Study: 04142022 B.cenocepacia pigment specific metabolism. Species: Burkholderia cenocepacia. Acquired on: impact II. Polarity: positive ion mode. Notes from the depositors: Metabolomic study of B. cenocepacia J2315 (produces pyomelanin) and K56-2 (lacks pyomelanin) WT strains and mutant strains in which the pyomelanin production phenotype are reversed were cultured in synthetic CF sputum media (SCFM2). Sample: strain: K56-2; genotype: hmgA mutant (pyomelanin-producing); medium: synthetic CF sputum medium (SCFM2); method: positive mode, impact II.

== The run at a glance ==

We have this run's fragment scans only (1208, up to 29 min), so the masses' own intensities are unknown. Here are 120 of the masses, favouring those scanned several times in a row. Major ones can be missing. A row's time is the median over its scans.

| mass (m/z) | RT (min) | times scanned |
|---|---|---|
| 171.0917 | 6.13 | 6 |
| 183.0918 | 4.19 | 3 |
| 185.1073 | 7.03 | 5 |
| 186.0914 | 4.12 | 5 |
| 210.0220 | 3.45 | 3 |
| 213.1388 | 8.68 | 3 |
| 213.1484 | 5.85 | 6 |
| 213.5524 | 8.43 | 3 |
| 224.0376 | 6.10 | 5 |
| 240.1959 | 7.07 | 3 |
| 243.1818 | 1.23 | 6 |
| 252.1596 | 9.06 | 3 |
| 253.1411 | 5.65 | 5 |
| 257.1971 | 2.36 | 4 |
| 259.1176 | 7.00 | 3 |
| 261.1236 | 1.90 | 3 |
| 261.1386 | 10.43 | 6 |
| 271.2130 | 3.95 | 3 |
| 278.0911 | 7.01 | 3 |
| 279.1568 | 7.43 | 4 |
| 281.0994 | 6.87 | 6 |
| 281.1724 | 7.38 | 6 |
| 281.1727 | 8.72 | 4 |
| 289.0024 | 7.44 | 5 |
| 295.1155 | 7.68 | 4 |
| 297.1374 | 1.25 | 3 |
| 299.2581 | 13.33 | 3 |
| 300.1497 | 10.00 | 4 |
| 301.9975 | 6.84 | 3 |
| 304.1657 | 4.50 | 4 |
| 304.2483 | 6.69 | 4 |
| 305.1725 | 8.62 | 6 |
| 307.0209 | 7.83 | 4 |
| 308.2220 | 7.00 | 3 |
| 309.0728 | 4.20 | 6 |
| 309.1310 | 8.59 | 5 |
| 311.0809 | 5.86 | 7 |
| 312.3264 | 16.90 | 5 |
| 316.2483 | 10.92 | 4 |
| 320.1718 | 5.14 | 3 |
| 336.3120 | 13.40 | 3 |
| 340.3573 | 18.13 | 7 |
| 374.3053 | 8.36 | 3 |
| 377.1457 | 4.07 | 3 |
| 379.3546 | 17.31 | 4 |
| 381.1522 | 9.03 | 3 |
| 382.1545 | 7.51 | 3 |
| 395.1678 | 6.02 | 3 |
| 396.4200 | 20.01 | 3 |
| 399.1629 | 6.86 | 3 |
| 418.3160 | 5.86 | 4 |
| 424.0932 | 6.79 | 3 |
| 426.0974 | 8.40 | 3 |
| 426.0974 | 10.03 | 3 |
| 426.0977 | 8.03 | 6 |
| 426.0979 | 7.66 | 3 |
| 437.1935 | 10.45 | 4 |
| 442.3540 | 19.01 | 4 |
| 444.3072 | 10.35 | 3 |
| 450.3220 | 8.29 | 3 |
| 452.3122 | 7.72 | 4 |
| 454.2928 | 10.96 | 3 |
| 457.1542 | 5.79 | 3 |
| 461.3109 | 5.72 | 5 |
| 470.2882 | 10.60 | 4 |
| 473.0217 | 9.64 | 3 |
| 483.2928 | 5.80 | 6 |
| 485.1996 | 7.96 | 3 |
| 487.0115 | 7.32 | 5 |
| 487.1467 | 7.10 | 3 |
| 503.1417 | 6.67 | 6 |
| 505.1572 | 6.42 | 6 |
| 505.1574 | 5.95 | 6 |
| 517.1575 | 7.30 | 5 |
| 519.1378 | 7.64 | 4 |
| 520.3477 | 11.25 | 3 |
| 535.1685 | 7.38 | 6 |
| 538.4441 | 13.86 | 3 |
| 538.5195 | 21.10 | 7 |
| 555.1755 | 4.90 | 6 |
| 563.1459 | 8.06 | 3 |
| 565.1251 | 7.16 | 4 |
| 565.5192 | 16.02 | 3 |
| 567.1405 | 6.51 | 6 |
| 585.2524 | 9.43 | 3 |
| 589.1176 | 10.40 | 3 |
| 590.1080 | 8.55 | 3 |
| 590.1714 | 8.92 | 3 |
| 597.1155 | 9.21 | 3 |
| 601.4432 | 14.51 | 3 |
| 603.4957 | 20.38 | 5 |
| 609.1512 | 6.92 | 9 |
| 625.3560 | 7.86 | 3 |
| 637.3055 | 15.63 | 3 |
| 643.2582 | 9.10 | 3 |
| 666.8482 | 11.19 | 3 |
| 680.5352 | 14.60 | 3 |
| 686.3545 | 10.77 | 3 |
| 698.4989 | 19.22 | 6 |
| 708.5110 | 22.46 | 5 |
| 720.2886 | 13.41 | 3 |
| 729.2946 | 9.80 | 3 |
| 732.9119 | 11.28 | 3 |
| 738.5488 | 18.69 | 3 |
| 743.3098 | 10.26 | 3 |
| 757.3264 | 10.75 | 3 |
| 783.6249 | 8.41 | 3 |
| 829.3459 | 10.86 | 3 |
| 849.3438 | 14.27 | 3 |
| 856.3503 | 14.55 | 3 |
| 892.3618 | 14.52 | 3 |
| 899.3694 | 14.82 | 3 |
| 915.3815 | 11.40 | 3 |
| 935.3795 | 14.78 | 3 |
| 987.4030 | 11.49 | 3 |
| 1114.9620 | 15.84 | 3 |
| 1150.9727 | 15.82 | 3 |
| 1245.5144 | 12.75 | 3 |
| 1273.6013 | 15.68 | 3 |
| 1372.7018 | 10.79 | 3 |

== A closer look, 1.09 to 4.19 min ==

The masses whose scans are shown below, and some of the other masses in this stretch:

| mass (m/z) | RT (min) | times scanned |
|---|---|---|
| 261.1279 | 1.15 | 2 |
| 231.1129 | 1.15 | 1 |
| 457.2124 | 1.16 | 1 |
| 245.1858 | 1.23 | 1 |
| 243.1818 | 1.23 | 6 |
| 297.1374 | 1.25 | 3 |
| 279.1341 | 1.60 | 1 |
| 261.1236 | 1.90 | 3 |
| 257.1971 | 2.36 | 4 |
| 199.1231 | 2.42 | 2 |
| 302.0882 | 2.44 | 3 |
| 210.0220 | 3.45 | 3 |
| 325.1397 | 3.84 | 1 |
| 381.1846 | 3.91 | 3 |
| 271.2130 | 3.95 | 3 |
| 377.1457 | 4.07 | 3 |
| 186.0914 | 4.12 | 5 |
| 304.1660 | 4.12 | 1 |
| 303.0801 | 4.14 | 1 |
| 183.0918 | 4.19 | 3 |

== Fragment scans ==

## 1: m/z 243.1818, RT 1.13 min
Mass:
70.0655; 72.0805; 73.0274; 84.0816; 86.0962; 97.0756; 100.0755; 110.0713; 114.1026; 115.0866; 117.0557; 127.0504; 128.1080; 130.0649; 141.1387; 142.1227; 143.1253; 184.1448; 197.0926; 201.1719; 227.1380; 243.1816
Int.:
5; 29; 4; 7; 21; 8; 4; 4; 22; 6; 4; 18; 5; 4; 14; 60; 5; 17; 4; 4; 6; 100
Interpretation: Ion C11H23N4O2+, likely [M+H]+ of C11H22N4O2; structure open.
Fragment ions:
  70.0655 = C4H8N+
  72.0805 = C4H10N+
  84.0816 = C5H10N+
  86.0962 = C5H12N+
  97.0756 = C5H9N2+
  100.0755 = C5H10NO+
  110.0713 = C5H8N3+
  114.1026 = C5H12N3+
  115.0866 = C5H11N2O+
  127.0504 = C5H7N2O2+
  130.0649 = C9H8N+
  141.1387 = C8H17N2+
  142.1227 = C8H16NO+
  184.1448 = C9H18N3O+ (loss of C2H5NO)
  243.1816 = precursor

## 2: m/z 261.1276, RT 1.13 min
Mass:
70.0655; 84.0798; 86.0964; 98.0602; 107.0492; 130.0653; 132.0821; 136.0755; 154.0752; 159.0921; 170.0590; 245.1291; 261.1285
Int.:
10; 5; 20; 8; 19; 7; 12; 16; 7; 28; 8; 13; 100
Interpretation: Formula candidates: C11H21N2O3S+, score 0.26. Small ions: 98.0602 C5H8NO+, 86.0964 C5H12N+, 70.0655 C4H8N+.

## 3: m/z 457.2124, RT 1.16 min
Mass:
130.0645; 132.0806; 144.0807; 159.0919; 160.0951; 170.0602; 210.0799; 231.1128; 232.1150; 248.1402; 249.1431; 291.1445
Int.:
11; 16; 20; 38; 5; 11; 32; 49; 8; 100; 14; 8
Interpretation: Small ions: 159.0919 C10H11N2+, 144.0807 C10H10N+, 132.0806 C9H10N+, 130.0645 C9H8N+.

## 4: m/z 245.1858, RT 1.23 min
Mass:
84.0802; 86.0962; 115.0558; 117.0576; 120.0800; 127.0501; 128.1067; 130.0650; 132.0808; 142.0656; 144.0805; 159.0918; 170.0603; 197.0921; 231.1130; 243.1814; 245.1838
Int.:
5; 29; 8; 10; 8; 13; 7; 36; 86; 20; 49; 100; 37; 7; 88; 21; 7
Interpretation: Ion formula probably C12H25N2O3+. Another ion of the same compound would help confirm this. Some main peaks are unassigned, so the spectrum may be mixed.

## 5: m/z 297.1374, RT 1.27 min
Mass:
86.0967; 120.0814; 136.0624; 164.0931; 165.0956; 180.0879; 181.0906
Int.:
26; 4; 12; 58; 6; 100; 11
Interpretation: Small ions: 86.0967 C5H12N+.

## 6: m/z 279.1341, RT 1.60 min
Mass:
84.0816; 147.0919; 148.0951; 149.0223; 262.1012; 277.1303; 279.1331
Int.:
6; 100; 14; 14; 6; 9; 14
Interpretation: Ion formula probably C14H19N2O4+. Another ion of the same compound would help confirm this.
Fragment ions:
  84.0816 = C5H10N+
  147.0919 = C9H11N2+
  149.0223 = C8H5O3+

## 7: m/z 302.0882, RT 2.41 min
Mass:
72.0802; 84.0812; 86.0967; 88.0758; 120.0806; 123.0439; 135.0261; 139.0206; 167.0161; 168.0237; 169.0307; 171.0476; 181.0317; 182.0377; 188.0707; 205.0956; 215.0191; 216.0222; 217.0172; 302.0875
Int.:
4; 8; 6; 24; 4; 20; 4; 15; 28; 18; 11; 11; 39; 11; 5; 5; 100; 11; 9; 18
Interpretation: Ion C13H20NO3S2+, likely [M+H]+ of C13H19NO3S2; structure open.
Fragment ions:
  72.0802 = C4H10N+
  84.0812 = C5H10N+
  86.0967 = C5H12N+
  88.0758 = C4H10NO+
  120.0806 = C8H10N+
  123.0439 = C7H7O2+
  135.0261 = C8H7S+
  139.0206 = C7H7OS+
  167.0161 = C8H7O2S+
  168.0237 = C8H8O2S+•
  169.0307 = C8H9O2S+
  171.0476 = C8H11O2S+
  181.0317 = C9H9O2S+
  188.0707 = C11H10NO2+
  215.0191 = C9H11O2S2+ (loss of C4H9NO)
  302.0875 = precursor

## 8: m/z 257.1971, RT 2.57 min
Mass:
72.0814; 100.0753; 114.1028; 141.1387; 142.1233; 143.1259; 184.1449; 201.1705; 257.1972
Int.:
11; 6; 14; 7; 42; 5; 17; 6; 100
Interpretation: Ion C12H25N4O2+, likely [M+H]+ of C12H24N4O2; structure open.
Fragment ions:
  72.0814 = C4H10N+
  100.0753 = C5H10NO+
  114.1028 = C5H12N3+
  141.1387 = C8H17N2+
  142.1233 = C8H16NO+
  184.1449 = C9H18N3O+ (loss of C3H7NO)
  201.1705 = C9H21N4O+ (loss of C3H4O)
  257.1972 = precursor

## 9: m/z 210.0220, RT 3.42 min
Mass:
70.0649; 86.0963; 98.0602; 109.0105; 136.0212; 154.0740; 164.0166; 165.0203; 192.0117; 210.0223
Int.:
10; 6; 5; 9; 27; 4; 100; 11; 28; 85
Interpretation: Ion C9H8NO3S+, likely [M+H]+ of C9H7NO3S; structure open.
Fragment ions:
  109.0105 = C6H5S+
  136.0212 = C7H6NS+ (loss of C2H2O3)
  164.0166 = C8H6NOS+ (loss of CH2O2)
  192.0117 = C9H6NO2S+ (loss of H2O)
  210.0223 = precursor
Chance of each structure for C9H7NO3S [M+H]+:
  2-(2-oxo-1,3-benzothiazol-3-yl)acetic acid, O=C(O)Cn1c(=O)sc2ccccc21: 0.17
  2-(2-thiophen-2-yl-1,3-oxazol-4-yl)acetic acid, O=C(O)Cc1coc(-c2cccs2)n1: 0.09
  not listed: 0.74

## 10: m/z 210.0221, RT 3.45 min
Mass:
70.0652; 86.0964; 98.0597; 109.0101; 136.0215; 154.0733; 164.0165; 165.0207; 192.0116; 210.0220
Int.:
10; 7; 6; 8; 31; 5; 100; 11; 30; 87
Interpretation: Ion C9H8NO3S+, likely [M+H]+ of C9H7NO3S; structure open.
Fragment ions:
  109.0101 = C6H5S+
  136.0215 = C7H6NS+ (loss of C2H2O3)
  164.0165 = C8H6NOS+ (loss of CH2O2)
  192.0116 = C9H6NO2S+ (loss of H2O)
  210.0220 = precursor
Chance of each structure for C9H7NO3S [M+H]+:
  2-(2-oxo-1,3-benzothiazol-3-yl)acetic acid, O=C(O)Cn1c(=O)sc2ccccc21: 0.17
  2-(2-thiophen-2-yl-1,3-oxazol-4-yl)acetic acid, O=C(O)Cc1coc(-c2cccs2)n1: 0.09
  not listed: 0.74

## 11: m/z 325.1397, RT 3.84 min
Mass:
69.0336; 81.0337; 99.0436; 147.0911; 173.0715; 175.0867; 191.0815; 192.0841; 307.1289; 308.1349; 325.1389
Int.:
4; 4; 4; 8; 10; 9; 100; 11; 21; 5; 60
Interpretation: Likely Quinoxalinedione + 2Methyl +, Cc1cc2[nH]c(=O)c(=O)n(CC(O)C(O)C(O)CO)c2cc1C (C15H20N2O6, [M+H]+). Likely class: Diazanaphthalenes.
Fragment ions:
  69.0336 = C4H5O+
  81.0337 = C5H5O+
  99.0436 = C5H7O2+
  147.0911 = C9H11N2+
  173.0715 = C10H9N2O+
  175.0867 = C10H11N2O+
  191.0815 = C10H11N2O2+ (piece *n1c(=O)c(=O)[nH]c2cc(C)c(C)cc21)
  307.1289 = C15H19N2O5+ (loss of H2O)
  325.1389 = precursor
Chance of each structure for C15H20N2O6 [M+H]+:
  Quinoxalinedione + 2Methyl +, Cc1cc2[nH]c(=O)c(=O)n(CC(O)C(O)C(O)CO)c2cc1C: 0.79
  Cc1cc2[nH]c(=O)c(=O)[nH]c2c(CC(O)C(O)C(O)CO)c1C: 0.05
  not listed: 0.16

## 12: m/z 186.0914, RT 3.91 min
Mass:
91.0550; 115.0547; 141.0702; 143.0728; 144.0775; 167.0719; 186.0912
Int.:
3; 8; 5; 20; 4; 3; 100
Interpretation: Ion C12H12NO+, likely [M+H]+ of C12H11NO; structure open.
Fragment ions:
  91.0550 = C7H7+ (loss of C5H5NO)
  115.0547 = C9H7+ (loss of C3H5NO)
  141.0702 = C11H9+ (loss of CH3NO)
  143.0728 = C10H9N+•
  167.0719 = C12H9N+•
  186.0912 = precursor

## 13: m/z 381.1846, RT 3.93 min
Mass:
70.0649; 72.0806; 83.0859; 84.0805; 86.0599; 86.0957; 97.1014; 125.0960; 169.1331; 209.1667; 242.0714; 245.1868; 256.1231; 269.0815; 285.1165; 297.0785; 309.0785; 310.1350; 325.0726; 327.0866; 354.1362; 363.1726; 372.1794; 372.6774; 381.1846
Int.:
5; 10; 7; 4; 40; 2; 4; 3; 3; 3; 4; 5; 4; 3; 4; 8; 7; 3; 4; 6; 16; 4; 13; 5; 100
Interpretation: Small ions: 169.1331 C9H17N2O+, 125.0960 C8H13O+, 97.1014 C7H13+, 86.0599 C4H8NO+, 84.0805 C5H10N+, 83.0859 C6H11+, 72.0806 C4H10N+, 70.0649 C4H8N+.

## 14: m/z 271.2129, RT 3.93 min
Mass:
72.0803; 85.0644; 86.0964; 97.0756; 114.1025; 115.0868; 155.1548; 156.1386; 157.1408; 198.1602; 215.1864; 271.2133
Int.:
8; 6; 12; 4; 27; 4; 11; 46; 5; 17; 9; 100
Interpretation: Ion C13H27N4O2+, likely [M+H]+ of C13H26N4O2; structure open.
Fragment ions:
  72.0803 = C4H10N+
  85.0644 = C5H9O+
  86.0964 = C5H12N+
  97.0756 = C5H9N2+
  114.1025 = C5H12N3+
  115.0868 = C5H11N2O+
  155.1548 = C9H19N2+
  156.1386 = C9H18NO+
  198.1602 = C10H20N3O+ (loss of C3H7NO)
  215.1864 = C10H23N4O+ (loss of C3H4O)
  271.2133 = precursor

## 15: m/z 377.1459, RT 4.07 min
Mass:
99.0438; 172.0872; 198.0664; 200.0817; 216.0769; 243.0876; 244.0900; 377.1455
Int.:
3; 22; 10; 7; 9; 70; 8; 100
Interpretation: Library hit: Riboflavin; C17H20N4O6; [M+H]+; Cc1cc2nc3c(=O)[nH]c(=O)nc-3n(CC(O)C(O)C(O)CO)c2cc1C.
Fragment ions:
  99.0438 = C5H7O2+
  172.0872 = C10H10N3+
  198.0664 = C11H8N3O+
  200.0817 = C11H10N3O+
  216.0769 = C11H10N3O2+
  243.0876 = C12H11N4O2+ (piece *n1c2nc(=O)[nH]c(=O)c-2nc2cc(C)c(C)cc21)
  377.1455 = precursor

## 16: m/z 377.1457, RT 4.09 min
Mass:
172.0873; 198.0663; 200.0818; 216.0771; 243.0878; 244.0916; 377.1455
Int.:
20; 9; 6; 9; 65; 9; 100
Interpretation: C17H20N4O6, seen as [M+H]+. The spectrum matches Riboflavin, [nH]1c(=O)nc2n(CC(O)C(O)C(O)CO)c3cc(C)c(C)cc3nc-2c1=O (MSI level 2).
Fragment ions:
  172.0873 = C10H10N3+
  198.0663 = C11H8N3O+
  200.0818 = C11H10N3O+
  216.0771 = C11H10N3O2+
  243.0878 = C12H11N4O2+ (piece *n1c2nc(=O)[nH]c(=O)c-2nc2cc(C)c(C)cc21)
  377.1455 = precursor

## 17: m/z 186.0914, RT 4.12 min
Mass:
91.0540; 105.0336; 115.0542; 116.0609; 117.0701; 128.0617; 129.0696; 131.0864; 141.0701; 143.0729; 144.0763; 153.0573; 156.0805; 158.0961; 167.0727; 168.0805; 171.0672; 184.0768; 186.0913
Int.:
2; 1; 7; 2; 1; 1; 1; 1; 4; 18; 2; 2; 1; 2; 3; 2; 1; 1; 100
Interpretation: Ion C12H12NO+, likely [M+H]+ of C12H11NO; structure open.
Fragment ions:
  91.0540 = C7H7+ (loss of C5H5NO)
  105.0336 = C7H5O+ (loss of C5H7N)
  115.0542 = C9H7+ (loss of C3H5NO)
  117.0701 = C9H9+ (loss of C3H3NO)
  129.0696 = C10H9+ (loss of C2H3NO)
  131.0864 = C10H11+ (loss of C2HNO)
  141.0701 = C11H9+ (loss of CH3NO)
  143.0729 = C10H9N+•
  156.0805 = C11H10N+ (loss of CH2O)
  158.0961 = C11H12N+ (loss of CO)
  167.0727 = C12H9N+•
  168.0805 = C12H10N+ (loss of H2O)
  186.0913 = precursor

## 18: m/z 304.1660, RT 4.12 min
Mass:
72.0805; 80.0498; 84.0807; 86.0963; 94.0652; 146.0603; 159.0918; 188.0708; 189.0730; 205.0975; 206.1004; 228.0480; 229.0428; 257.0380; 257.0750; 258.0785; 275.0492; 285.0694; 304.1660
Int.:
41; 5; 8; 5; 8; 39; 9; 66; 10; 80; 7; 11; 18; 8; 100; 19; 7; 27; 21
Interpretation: Ion formula probably C16H22N3O3+.
Fragment ions:
  72.0805 = C4H10N+
  80.0498 = C5H6N+
  84.0807 = C5H10N+
  86.0963 = C5H12N+
  94.0652 = C6H8N+
  146.0603 = C9H8NO+
  159.0918 = C10H11N2+
  188.0708 = C11H10NO2+
  205.0975 = C11H13N2O2+ (loss of C5H9NO)
  304.1660 = precursor

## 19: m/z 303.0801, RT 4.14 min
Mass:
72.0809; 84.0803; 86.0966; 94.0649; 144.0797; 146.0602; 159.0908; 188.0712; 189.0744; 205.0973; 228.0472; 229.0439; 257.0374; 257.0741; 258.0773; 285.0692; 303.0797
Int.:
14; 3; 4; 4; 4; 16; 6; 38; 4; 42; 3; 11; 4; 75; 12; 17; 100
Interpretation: Formula candidates: C15H15N2O3S+, score 0.83. The first would be C15H14N2O3S as [M+H]+. If C15H15N2O3S+: fragment formulas: 285.0692 C15H13N2O2S+, 257.0741 C14H13N2OS+, 257.0374 C13H9N2O2S+, 229.0439 C12H9N2OS+, 228.0472 C13H10NOS+, 205.0973 C11H13N2O2+, 188.0712 C11H10NO2+, 159.0908 C10H11N2+, 146.0602 C9H8NO+, 94.0649 C6H8N+, 84.0803 C5H10N+. Mass differences fit H2O to 285.0692, CH2O2 to 257.0741.

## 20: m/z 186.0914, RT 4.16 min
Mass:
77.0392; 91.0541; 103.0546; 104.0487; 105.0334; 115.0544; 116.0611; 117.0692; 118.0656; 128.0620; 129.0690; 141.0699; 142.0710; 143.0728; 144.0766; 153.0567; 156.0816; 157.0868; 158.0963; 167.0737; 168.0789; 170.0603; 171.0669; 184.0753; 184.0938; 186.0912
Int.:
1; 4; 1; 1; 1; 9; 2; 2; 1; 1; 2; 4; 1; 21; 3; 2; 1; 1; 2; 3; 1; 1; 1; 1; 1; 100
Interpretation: Ion C12H12NO+, likely [M+H]+ of C12H11NO; structure open.
Fragment ions:
  77.0392 = C6H5+
  91.0541 = C7H7+ (loss of C5H5NO)
  103.0546 = C8H7+ (loss of C4H5NO)
  104.0487 = C7H6N+ (loss of C5H6O)
  105.0334 = C7H5O+ (loss of C5H7N)
  115.0544 = C9H7+ (loss of C3H5NO)
  116.0611 = C9H8+•
  117.0692 = C9H9+ (loss of C3H3NO)
  118.0656 = C8H8N+ (loss of C4H4O)
  129.0690 = C10H9+ (loss of C2H3NO)
  141.0699 = C11H9+ (loss of CH3NO)
  143.0728 = C10H9N+•
  153.0567 = C11H7N+•
  156.0816 = C11H10N+ (loss of CH2O)
  158.0963 = C11H12N+ (loss of CO)
  167.0737 = C12H9N+•
  170.0603 = C11H8NO+ (loss of CH4)
  186.0912 = precursor

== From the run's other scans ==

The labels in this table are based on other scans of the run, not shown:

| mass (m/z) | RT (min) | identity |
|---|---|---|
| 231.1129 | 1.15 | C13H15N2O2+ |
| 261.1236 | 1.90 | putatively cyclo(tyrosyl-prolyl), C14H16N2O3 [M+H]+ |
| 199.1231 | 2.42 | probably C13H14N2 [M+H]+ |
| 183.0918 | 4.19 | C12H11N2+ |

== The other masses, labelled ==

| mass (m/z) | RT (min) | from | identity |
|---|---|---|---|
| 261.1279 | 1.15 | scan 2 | not assigned |
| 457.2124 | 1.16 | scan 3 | not assigned |
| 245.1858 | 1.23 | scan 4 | tentatively C12H25N2O3+ (the spectrum may be mixed) |
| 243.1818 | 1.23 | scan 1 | probably C11H22N4O2 [M+H]+ |
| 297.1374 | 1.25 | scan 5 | not assigned |
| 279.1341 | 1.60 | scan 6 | tentatively C14H19N2O4+ |
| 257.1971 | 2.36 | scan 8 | probably C12H24N4O2 [M+H]+ |
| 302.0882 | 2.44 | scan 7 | probably C13H19NO3S2 [M+H]+ |
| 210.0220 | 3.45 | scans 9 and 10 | probably C9H7NO3S [M+H]+ |
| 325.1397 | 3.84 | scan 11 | likely Quinoxalinedione + 2Methyl +, C15H20N2O6 [M+H]+ |
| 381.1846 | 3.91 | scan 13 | not assigned |
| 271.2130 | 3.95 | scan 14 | probably C13H26N4O2 [M+H]+ |
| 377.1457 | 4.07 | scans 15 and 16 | putatively Riboflavin, C17H20N4O6 [M+H]+ |
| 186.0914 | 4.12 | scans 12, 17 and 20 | probably C12H11NO [M+H]+ |
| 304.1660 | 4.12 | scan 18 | tentatively C16H22N3O3+ |
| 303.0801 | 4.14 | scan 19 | not assigned |